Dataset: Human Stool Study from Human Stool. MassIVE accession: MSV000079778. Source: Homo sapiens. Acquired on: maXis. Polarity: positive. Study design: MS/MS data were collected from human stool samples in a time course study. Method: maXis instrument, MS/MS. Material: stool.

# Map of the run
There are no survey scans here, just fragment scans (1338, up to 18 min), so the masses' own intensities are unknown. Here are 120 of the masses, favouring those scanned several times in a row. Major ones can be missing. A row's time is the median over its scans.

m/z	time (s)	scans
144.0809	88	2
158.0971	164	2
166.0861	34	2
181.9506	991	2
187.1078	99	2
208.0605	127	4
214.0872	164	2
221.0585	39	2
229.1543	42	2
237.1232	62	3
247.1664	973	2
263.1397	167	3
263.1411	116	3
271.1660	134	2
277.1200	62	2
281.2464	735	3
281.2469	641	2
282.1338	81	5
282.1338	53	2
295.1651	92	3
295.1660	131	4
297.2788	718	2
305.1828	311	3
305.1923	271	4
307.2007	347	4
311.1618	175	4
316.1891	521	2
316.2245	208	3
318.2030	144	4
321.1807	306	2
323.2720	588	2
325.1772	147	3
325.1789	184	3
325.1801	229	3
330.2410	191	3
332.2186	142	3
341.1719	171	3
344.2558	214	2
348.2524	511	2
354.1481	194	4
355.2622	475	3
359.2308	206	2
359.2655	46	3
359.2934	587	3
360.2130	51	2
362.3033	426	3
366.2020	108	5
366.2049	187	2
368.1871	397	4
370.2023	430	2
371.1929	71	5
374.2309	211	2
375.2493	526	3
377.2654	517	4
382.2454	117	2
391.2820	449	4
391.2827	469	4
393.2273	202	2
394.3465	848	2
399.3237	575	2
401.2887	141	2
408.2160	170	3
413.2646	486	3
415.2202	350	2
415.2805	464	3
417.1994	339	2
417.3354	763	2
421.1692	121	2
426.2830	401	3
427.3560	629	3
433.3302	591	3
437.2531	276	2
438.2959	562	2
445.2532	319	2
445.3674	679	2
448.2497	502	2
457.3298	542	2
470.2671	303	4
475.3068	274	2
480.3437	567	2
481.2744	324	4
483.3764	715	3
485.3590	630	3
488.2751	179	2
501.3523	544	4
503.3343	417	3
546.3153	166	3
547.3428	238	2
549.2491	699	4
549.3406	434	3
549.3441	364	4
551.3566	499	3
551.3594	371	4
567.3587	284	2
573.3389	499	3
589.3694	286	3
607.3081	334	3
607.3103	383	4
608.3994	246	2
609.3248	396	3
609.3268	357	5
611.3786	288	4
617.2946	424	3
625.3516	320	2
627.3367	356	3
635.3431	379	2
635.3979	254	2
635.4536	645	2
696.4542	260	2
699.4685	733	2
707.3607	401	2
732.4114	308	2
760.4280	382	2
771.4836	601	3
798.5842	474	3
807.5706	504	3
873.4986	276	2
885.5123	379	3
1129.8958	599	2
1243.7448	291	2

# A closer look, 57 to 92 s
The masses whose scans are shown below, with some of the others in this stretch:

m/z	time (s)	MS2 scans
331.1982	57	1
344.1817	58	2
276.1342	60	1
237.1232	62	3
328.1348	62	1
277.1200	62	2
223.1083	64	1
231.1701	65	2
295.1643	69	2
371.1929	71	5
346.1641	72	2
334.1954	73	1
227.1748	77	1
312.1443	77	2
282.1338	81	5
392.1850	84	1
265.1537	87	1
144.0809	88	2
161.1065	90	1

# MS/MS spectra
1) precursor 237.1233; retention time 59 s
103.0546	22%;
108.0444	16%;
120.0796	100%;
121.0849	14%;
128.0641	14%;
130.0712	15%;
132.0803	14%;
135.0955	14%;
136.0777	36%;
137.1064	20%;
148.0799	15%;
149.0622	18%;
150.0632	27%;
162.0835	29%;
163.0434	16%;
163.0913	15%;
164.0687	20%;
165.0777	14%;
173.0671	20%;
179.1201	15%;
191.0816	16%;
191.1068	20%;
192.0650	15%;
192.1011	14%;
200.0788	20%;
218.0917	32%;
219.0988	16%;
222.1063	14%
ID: Composition C12H17N2O3+; not identified further. This scan alone may not settle the call. Much of the strong signal is not assigned to this ion.

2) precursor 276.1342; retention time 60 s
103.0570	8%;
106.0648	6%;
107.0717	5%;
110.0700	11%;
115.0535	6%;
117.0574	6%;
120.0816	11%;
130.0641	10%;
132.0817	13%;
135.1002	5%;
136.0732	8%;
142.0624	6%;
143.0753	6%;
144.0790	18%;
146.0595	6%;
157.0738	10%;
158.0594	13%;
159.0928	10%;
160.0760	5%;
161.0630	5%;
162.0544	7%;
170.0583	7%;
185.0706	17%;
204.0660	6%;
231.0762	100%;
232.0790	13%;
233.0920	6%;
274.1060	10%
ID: Tentative composition C14H18N3O3+. The call may need more than this one scan.
Possible structures for C14H17N3O3 [M+H]+ (probability):
  19% Alanyl-tryptophan, CC(N)C(=O)NC(Cc1c[nH]c2ccccc12)C(=O)O
  81% other
Annotated peaks:
  m/z 233.0920 C12H13N2O3+ loss of C2H5N
  m/z 231.0762 C12H11N2O3+ loss of C2H7N
  m/z 204.0660 C11H10NO3+ loss of C3H8N2
  m/z 185.0706 C11H9N2O+ loss of C3H9NO2
  m/z 170.0583 C11H8NO+
  m/z 162.0544 C9H8NO2+
  m/z 160.0760 C10H10NO+
  m/z 158.0594 C10H8NO+
  m/z 157.0738 C10H9N2+
  m/z 146.0595 C9H8NO+
  m/z 144.0790 C10H10N+
  m/z 130.0641 C9H8N+
  m/z 115.0535 C9H7+
  m/z 110.0700 C5H8N3+
  m/z 106.0648 C7H8N+

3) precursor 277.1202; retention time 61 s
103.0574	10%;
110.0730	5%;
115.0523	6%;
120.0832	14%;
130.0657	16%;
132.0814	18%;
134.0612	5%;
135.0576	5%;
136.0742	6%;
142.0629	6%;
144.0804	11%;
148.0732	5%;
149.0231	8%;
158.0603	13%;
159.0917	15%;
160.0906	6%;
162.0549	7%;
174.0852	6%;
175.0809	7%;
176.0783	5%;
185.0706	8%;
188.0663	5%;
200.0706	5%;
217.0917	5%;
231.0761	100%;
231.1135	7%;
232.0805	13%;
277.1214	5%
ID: Low-mass fragments fit 144.0804 C10H10N+.

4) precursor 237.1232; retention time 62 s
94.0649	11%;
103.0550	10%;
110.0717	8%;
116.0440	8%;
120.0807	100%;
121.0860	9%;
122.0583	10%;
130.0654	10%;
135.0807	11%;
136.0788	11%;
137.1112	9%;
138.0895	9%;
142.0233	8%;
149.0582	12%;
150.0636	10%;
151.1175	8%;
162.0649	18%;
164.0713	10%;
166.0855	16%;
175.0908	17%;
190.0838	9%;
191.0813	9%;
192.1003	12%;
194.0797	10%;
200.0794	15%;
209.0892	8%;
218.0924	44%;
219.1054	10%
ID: Tentative composition C12H17N2O3+.
Possible structures for C12H16N2O3 [M+H]+ (probability):
  22% beta-Ala-Phe, NCCC(=O)NC(Cc1ccccc1)C(=O)O
  78% other
Annotated peaks:
  m/z 209.0892 C10H13N2O3+ loss of C2H4
  m/z 194.0797 C10H12NO3+ loss of C2H5N
  m/z 192.1003 C11H14NO2+ loss of CH3NO
  m/z 191.0813 C10H11N2O2+ loss of C2H6O
  m/z 190.0838 C11H12NO2+ loss of CH5NO
  m/z 166.0855 C9H12NO2+ loss of C3H5NO
  m/z 149.0582 C9H9O2+ loss of C3H8N2O
  m/z 138.0895 C8H12NO+ loss of C4H5NO2
  m/z 135.0807 C9H11O+
  m/z 130.0654 C9H8N+
  m/z 122.0583 C7H8NO+
  m/z 120.0807 C8H10N+
  m/z 103.0550 C8H7+
  m/z 94.0649 C6H8N+

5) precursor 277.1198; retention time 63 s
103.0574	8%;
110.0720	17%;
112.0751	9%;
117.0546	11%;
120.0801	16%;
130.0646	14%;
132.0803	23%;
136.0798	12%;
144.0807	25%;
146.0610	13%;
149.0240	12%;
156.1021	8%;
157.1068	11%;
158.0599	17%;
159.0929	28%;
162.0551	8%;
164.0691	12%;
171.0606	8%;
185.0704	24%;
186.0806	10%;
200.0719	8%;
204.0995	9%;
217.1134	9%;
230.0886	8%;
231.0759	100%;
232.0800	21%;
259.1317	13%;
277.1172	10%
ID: [M+H]+ of C14H16N2O4; probably Oxagrelate, CCOC(=O)c1c(C)cc2c(CO)n[nH]c(=O)c2c1C or a near isomer. This scan alone may not settle the call.
Possible structures for C14H16N2O4 [M+H]+ (probability):
  40% Oxagrelate, CCOC(=O)c1c(C)cc2c(CO)n[nH]c(=O)c2c1C
  60% other
Annotated peaks:
  m/z 277.1172 C14H17N2O4+ (precursor)
  m/z 231.0759 C12H11N2O3+ loss of C2H6O
  m/z 204.0995 C12H14NO2+ loss of C2H3NO2
  m/z 185.0704 C11H9N2O+ loss of C3H8O3
  m/z 164.0691 C9H10NO2+
  m/z 162.0551 C9H8NO2+
  m/z 158.0599 C10H8NO+
  m/z 156.1021 C8H14NO2+
  m/z 144.0807 C10H10N+
  m/z 132.0803 C9H10N+
  m/z 130.0646 C9H8N+
  m/z 120.0801 C8H10N+
  m/z 117.0546 C5H9O3+
  m/z 112.0751 C6H10NO+

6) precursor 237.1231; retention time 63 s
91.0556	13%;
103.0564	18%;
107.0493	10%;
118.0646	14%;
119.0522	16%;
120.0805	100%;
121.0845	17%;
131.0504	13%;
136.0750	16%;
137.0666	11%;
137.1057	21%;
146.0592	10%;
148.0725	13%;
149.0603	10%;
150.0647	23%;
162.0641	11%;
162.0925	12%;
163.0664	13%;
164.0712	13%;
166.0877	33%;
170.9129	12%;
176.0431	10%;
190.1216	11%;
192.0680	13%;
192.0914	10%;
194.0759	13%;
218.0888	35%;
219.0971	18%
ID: C12H17N2O3+; most likely C12H16N2O3 as [M+H]+. No structure assigned.

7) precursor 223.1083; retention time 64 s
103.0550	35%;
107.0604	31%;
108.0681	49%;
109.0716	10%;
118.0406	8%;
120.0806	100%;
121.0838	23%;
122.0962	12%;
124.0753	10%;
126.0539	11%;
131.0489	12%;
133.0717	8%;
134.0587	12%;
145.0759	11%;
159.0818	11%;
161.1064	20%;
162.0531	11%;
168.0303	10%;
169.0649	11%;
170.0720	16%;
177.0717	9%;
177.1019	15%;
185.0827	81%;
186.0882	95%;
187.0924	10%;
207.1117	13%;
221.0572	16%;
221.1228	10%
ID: Tentatively Glycyl-phenylalanine, NCC(=O)NC(Cc1ccccc1)C(=O)O or a related isomer (C11H14N2O3, [M+H]+). This scan alone may not settle the call.
Annotated peaks:
  m/z 177.1019 C10H13N2O+ loss of CH2O2
  m/z 162.0531 C9H8NO2+ loss of C2H7NO
  m/z 161.1064 C10H13N2+ loss of CH2O3
  m/z 145.0759 C9H9N2+ loss of C2H6O3
  m/z 134.0587 C8H8NO+ loss of C3H7NO2
  m/z 131.0489 C9H7O+ loss of C2H8N2O2
  m/z 126.0539 C6H8NO2+ loss of C5H7NO
  m/z 124.0753 C7H10NO+ loss of C4H5NO2
  m/z 122.0962 C8H12N+
  m/z 120.0806 C8H10N+
  m/z 107.0604 C6H7N2+
  m/z 103.0550 C8H7+

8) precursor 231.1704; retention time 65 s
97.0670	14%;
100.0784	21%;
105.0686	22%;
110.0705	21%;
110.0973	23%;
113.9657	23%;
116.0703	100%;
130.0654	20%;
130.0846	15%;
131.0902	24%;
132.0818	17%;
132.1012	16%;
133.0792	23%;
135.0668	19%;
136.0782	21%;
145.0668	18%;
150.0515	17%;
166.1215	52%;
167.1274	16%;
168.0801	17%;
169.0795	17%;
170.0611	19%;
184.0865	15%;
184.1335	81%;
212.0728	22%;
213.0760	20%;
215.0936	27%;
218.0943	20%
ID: Tentative composition C11H23N2O3+. This scan alone may not settle the call. Much of the strong signal is not assigned to this ion.

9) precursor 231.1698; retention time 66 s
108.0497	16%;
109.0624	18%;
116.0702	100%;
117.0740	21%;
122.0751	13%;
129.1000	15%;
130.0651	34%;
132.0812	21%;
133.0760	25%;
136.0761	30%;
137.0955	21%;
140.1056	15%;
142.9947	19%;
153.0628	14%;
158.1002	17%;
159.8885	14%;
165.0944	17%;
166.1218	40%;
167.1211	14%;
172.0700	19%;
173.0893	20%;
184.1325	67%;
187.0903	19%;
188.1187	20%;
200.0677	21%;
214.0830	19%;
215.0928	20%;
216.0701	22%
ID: Tentative composition C11H23N2O3+. The call may need more than this one scan. Much of the strong signal is not assigned to this ion.

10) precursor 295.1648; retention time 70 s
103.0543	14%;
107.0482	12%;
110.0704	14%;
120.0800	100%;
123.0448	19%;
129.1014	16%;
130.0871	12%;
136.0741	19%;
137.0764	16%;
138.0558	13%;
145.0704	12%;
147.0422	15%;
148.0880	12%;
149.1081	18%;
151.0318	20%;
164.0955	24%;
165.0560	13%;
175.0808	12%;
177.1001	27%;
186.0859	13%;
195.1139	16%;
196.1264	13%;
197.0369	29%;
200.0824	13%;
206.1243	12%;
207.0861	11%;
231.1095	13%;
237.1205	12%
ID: C15H23N2O4+; most likely C15H22N2O4 as [M+H]+. No structure assigned. This scan alone may not settle the call.
Annotated peaks:
  m/z 237.1205 C12H17N2O3+ loss of C3H6O
  m/z 231.1095 C13H15N2O2+
  m/z 177.1001 C10H13N2O+
  m/z 147.0422 C9H7O2+
  m/z 136.0741 C8H10NO+
  m/z 129.1014 C6H13N2O+
  m/z 120.0800 C8H10N+
  m/z 107.0482 C7H7O+
  m/z 103.0543 C8H7+

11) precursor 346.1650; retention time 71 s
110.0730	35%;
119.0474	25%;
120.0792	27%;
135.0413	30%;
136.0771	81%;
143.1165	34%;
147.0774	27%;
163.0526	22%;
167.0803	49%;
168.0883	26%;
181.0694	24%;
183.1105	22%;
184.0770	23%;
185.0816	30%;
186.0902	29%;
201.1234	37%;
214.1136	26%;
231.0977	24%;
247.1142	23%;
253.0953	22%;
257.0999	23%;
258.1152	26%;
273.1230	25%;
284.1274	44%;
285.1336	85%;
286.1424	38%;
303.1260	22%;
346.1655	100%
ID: Tentative composition C19H24NO5+. This scan alone may not settle the call.

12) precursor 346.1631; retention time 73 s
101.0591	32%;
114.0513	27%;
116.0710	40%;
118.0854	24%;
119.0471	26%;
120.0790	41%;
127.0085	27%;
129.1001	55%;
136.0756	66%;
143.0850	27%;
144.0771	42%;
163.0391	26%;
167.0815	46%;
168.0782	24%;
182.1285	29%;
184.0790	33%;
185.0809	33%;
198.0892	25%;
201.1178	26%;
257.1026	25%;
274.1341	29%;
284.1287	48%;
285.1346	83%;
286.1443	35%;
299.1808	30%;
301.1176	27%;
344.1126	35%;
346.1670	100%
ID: Neutral losses: C8H13NO5 to 143.0850. Low-mass fragments fit 143.0850 C11H11+, 118.0854 C5H12NO2+, 116.0710 C5H10NO2+.

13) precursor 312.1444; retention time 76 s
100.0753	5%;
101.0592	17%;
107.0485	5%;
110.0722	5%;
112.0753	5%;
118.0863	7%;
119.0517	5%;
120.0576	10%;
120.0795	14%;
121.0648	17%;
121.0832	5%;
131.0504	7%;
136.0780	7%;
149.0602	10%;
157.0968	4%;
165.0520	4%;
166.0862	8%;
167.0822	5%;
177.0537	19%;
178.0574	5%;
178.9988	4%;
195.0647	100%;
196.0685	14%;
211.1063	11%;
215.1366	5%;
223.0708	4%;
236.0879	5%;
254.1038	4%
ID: Tentative composition C15H22NO6+.
Annotated peaks:
  m/z 195.0647 C10H11O4+
  m/z 177.0537 C10H9O3+
  m/z 166.0862 C9H12NO2+
  m/z 121.0648 C8H9O+
  m/z 120.0795 C8H10N+
  m/z 118.0863 C5H12NO2+
  m/z 112.0753 C6H10NO+
  m/z 107.0485 C7H7O+
  m/z 101.0592 C5H9O2+
  m/z 100.0753 C5H10NO+

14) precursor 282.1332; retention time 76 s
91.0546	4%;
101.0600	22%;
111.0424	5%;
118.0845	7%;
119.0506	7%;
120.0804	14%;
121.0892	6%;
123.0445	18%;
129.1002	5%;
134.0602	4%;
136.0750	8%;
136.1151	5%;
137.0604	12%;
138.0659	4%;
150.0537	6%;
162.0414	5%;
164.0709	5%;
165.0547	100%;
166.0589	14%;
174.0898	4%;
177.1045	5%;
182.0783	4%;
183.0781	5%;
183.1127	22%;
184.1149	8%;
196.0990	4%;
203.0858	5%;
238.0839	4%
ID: C14H20NO5+; most likely C14H19NO5 as [M+H]+. No structure assigned.
Annotated peaks:
  m/z 183.0781 C13H11O+
  m/z 174.0898 C11H12NO+
  m/z 165.0547 C9H9O3+
  m/z 164.0709 C9H10NO2+
  m/z 150.0537 C8H8NO2+
  m/z 136.0750 C8H10NO+
  m/z 134.0602 C8H8NO+
  m/z 123.0445 C7H7O2+
  m/z 120.0804 C8H10N+
  m/z 118.0845 C5H12NO2+
  m/z 111.0424 C6H7O2+
  m/z 101.0600 C5H9O2+
  m/z 91.0546 C7H7+

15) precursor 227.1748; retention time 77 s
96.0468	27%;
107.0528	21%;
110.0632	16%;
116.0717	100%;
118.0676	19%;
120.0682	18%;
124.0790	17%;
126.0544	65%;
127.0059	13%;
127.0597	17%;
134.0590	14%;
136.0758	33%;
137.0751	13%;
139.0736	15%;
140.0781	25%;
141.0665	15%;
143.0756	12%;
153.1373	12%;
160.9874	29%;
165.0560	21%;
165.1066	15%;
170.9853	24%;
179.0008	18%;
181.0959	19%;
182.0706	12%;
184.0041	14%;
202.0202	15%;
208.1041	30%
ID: Tentative composition C12H23N2O2+. Much of the strong signal is not assigned to this ion.

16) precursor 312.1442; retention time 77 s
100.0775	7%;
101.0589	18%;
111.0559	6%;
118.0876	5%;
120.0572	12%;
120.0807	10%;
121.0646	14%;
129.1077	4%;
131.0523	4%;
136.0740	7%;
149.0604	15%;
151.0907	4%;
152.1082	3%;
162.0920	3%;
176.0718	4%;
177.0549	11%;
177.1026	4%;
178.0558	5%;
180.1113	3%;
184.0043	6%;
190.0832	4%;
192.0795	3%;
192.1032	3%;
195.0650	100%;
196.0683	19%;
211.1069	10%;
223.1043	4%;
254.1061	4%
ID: Tentative composition C15H22NO6+.
Annotated peaks:
  m/z 195.0650 C10H11O4+
  m/z 177.0549 C10H9O3+
  m/z 136.0740 C8H10NO+
  m/z 121.0646 C8H9O+
  m/z 120.0807 C8H10N+
  m/z 101.0589 C5H9O2+

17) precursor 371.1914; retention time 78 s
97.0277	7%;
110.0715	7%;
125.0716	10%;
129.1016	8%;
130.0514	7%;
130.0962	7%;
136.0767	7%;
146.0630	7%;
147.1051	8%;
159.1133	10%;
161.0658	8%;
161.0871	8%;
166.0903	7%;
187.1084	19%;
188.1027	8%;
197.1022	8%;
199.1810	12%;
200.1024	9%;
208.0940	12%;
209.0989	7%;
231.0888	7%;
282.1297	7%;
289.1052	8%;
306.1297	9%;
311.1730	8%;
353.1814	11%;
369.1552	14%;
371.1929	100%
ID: Tentative composition C16H27N4O6+. This ion alone may not settle the call.
Annotated peaks:
  m/z 371.1929 C16H27N4O6+ (precursor)
  m/z 353.1814 C16H25N4O5+ loss of H2O
  m/z 200.1024 C8H14N3O3+
  m/z 188.1027 C7H14N3O3+
  m/z 161.0658 C4H9N4O3+
  m/z 130.0962 C5H12N3O+
  m/z 129.1016 C6H13N2O+
  m/z 110.0715 C5H8N3+
  m/z 97.0277 C5H5O2+

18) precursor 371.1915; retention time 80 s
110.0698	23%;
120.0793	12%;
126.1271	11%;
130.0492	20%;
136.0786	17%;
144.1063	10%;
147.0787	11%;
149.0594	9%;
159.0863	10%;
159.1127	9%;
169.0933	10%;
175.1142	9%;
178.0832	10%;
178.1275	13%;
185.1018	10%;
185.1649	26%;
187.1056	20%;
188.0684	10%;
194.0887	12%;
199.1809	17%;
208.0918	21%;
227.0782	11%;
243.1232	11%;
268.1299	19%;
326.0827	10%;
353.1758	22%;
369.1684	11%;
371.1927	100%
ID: Tentative composition C21H27N2O4+. This scan alone may not settle the call.

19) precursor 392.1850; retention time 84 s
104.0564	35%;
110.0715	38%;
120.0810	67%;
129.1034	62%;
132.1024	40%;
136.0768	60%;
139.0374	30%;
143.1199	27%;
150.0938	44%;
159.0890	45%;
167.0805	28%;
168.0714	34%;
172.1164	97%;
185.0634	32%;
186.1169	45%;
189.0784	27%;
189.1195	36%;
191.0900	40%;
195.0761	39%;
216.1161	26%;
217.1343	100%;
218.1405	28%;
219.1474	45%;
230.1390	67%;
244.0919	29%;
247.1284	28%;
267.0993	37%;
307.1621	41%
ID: Low-mass fragments fit 132.1024 C6H14NO2+, 120.0810 C8H10N+. Often a marker: 120.0810 (phenylalanine immonium); isomers are possible.

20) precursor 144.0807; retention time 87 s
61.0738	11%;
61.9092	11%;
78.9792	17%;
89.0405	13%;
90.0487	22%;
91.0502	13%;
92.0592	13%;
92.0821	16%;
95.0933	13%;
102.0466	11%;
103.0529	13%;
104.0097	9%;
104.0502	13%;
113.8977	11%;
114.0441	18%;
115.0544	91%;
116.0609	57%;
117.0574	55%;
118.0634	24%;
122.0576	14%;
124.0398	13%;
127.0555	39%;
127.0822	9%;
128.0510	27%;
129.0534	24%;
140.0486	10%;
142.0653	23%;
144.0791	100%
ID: Composition C10H10N+; not identified further. This scan alone may not settle the call.

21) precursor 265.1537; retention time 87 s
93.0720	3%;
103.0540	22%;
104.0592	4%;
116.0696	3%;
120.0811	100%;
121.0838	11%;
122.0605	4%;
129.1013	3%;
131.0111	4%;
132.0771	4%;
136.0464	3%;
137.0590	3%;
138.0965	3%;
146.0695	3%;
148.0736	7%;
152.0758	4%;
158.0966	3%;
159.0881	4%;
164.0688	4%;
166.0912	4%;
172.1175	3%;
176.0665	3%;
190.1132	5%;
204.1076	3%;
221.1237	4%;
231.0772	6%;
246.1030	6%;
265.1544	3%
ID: C14H21N2O3+; most likely C14H20N2O3 as [M+H]+. No structure assigned. Class: Carboxylic acids and derivatives.
Annotated peaks:
  m/z 265.1544 C14H21N2O3+ (precursor)
  m/z 148.0736 C9H10NO+
  m/z 120.0811 C8H10N+
  m/z 103.0540 C8H7+

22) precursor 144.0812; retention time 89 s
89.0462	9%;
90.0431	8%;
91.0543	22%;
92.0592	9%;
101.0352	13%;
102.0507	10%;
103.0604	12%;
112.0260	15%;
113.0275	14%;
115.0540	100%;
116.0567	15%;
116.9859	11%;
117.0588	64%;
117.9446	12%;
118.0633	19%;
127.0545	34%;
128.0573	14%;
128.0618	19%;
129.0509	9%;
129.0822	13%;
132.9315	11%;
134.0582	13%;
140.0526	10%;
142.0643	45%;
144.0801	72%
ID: Composition C10H10N+; not identified further. This scan alone may not settle the call.

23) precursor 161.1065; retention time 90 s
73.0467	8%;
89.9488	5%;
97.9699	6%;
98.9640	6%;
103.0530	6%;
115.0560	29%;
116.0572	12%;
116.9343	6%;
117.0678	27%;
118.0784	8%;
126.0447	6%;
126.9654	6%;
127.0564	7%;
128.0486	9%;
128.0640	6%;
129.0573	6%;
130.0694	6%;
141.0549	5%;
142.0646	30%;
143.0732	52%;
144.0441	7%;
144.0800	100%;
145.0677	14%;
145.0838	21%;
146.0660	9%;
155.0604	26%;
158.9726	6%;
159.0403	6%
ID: Likely Tryptamine, NCCc1c[nH]c2ccccc12 (C10H12N2, [M+H]+). Class: Indoles and derivatives. This scan alone may not settle the call.
Possible structures for C10H12N2 [M+H]+ (probability):
  78% Tryptamine, NCCc1c[nH]c2ccccc12
  22% other
Annotated peaks:
  m/z 144.0800 C10H10N+ loss of NH3
  m/z 117.0678 C9H9+ loss of CH4N2
  m/z 103.0530 C8H7+ loss of C2H6N2

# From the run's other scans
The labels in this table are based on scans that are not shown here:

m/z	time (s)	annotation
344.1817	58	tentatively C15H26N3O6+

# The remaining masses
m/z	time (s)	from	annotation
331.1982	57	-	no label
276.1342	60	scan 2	tentatively C14H18N3O3+
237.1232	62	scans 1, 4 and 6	probably C12H16N2O3 [M+H]+
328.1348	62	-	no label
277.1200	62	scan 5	likely Oxagrelate or an isomer, C14H16N2O4 [M+H]+
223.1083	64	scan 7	tentatively Glycyl-phenylalanine or an isomer, C11H14N2O3 [M+H]+
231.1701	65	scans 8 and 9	tentatively C11H23N2O3+ (the spectrum may be mixed)
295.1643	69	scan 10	probably C15H22N2O4 [M+H]+
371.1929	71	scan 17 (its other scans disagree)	tentatively C16H27N4O6+
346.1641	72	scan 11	tentatively C19H24NO5+
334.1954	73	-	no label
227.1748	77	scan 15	tentatively C12H23N2O2+ (the spectrum may be mixed)
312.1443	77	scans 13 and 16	tentatively C15H22NO6+
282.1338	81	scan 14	probably C14H19NO5 [M+H]+
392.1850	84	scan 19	no label
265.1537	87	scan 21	probably C14H20N2O3 [M+H]+
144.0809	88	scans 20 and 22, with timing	probably [M+H-NH3]+ of the molecule that gives 161.1065 (likely Tryptamine)
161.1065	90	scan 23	likely Tryptamine, C10H12N2 [M+H]+

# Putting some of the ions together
- At 90 s, 2 masses probably come from one molecule, likely Tryptamine (C10H12N2): 161.1065 [M+H]+ and 144.0809 [M+H-NH3]+.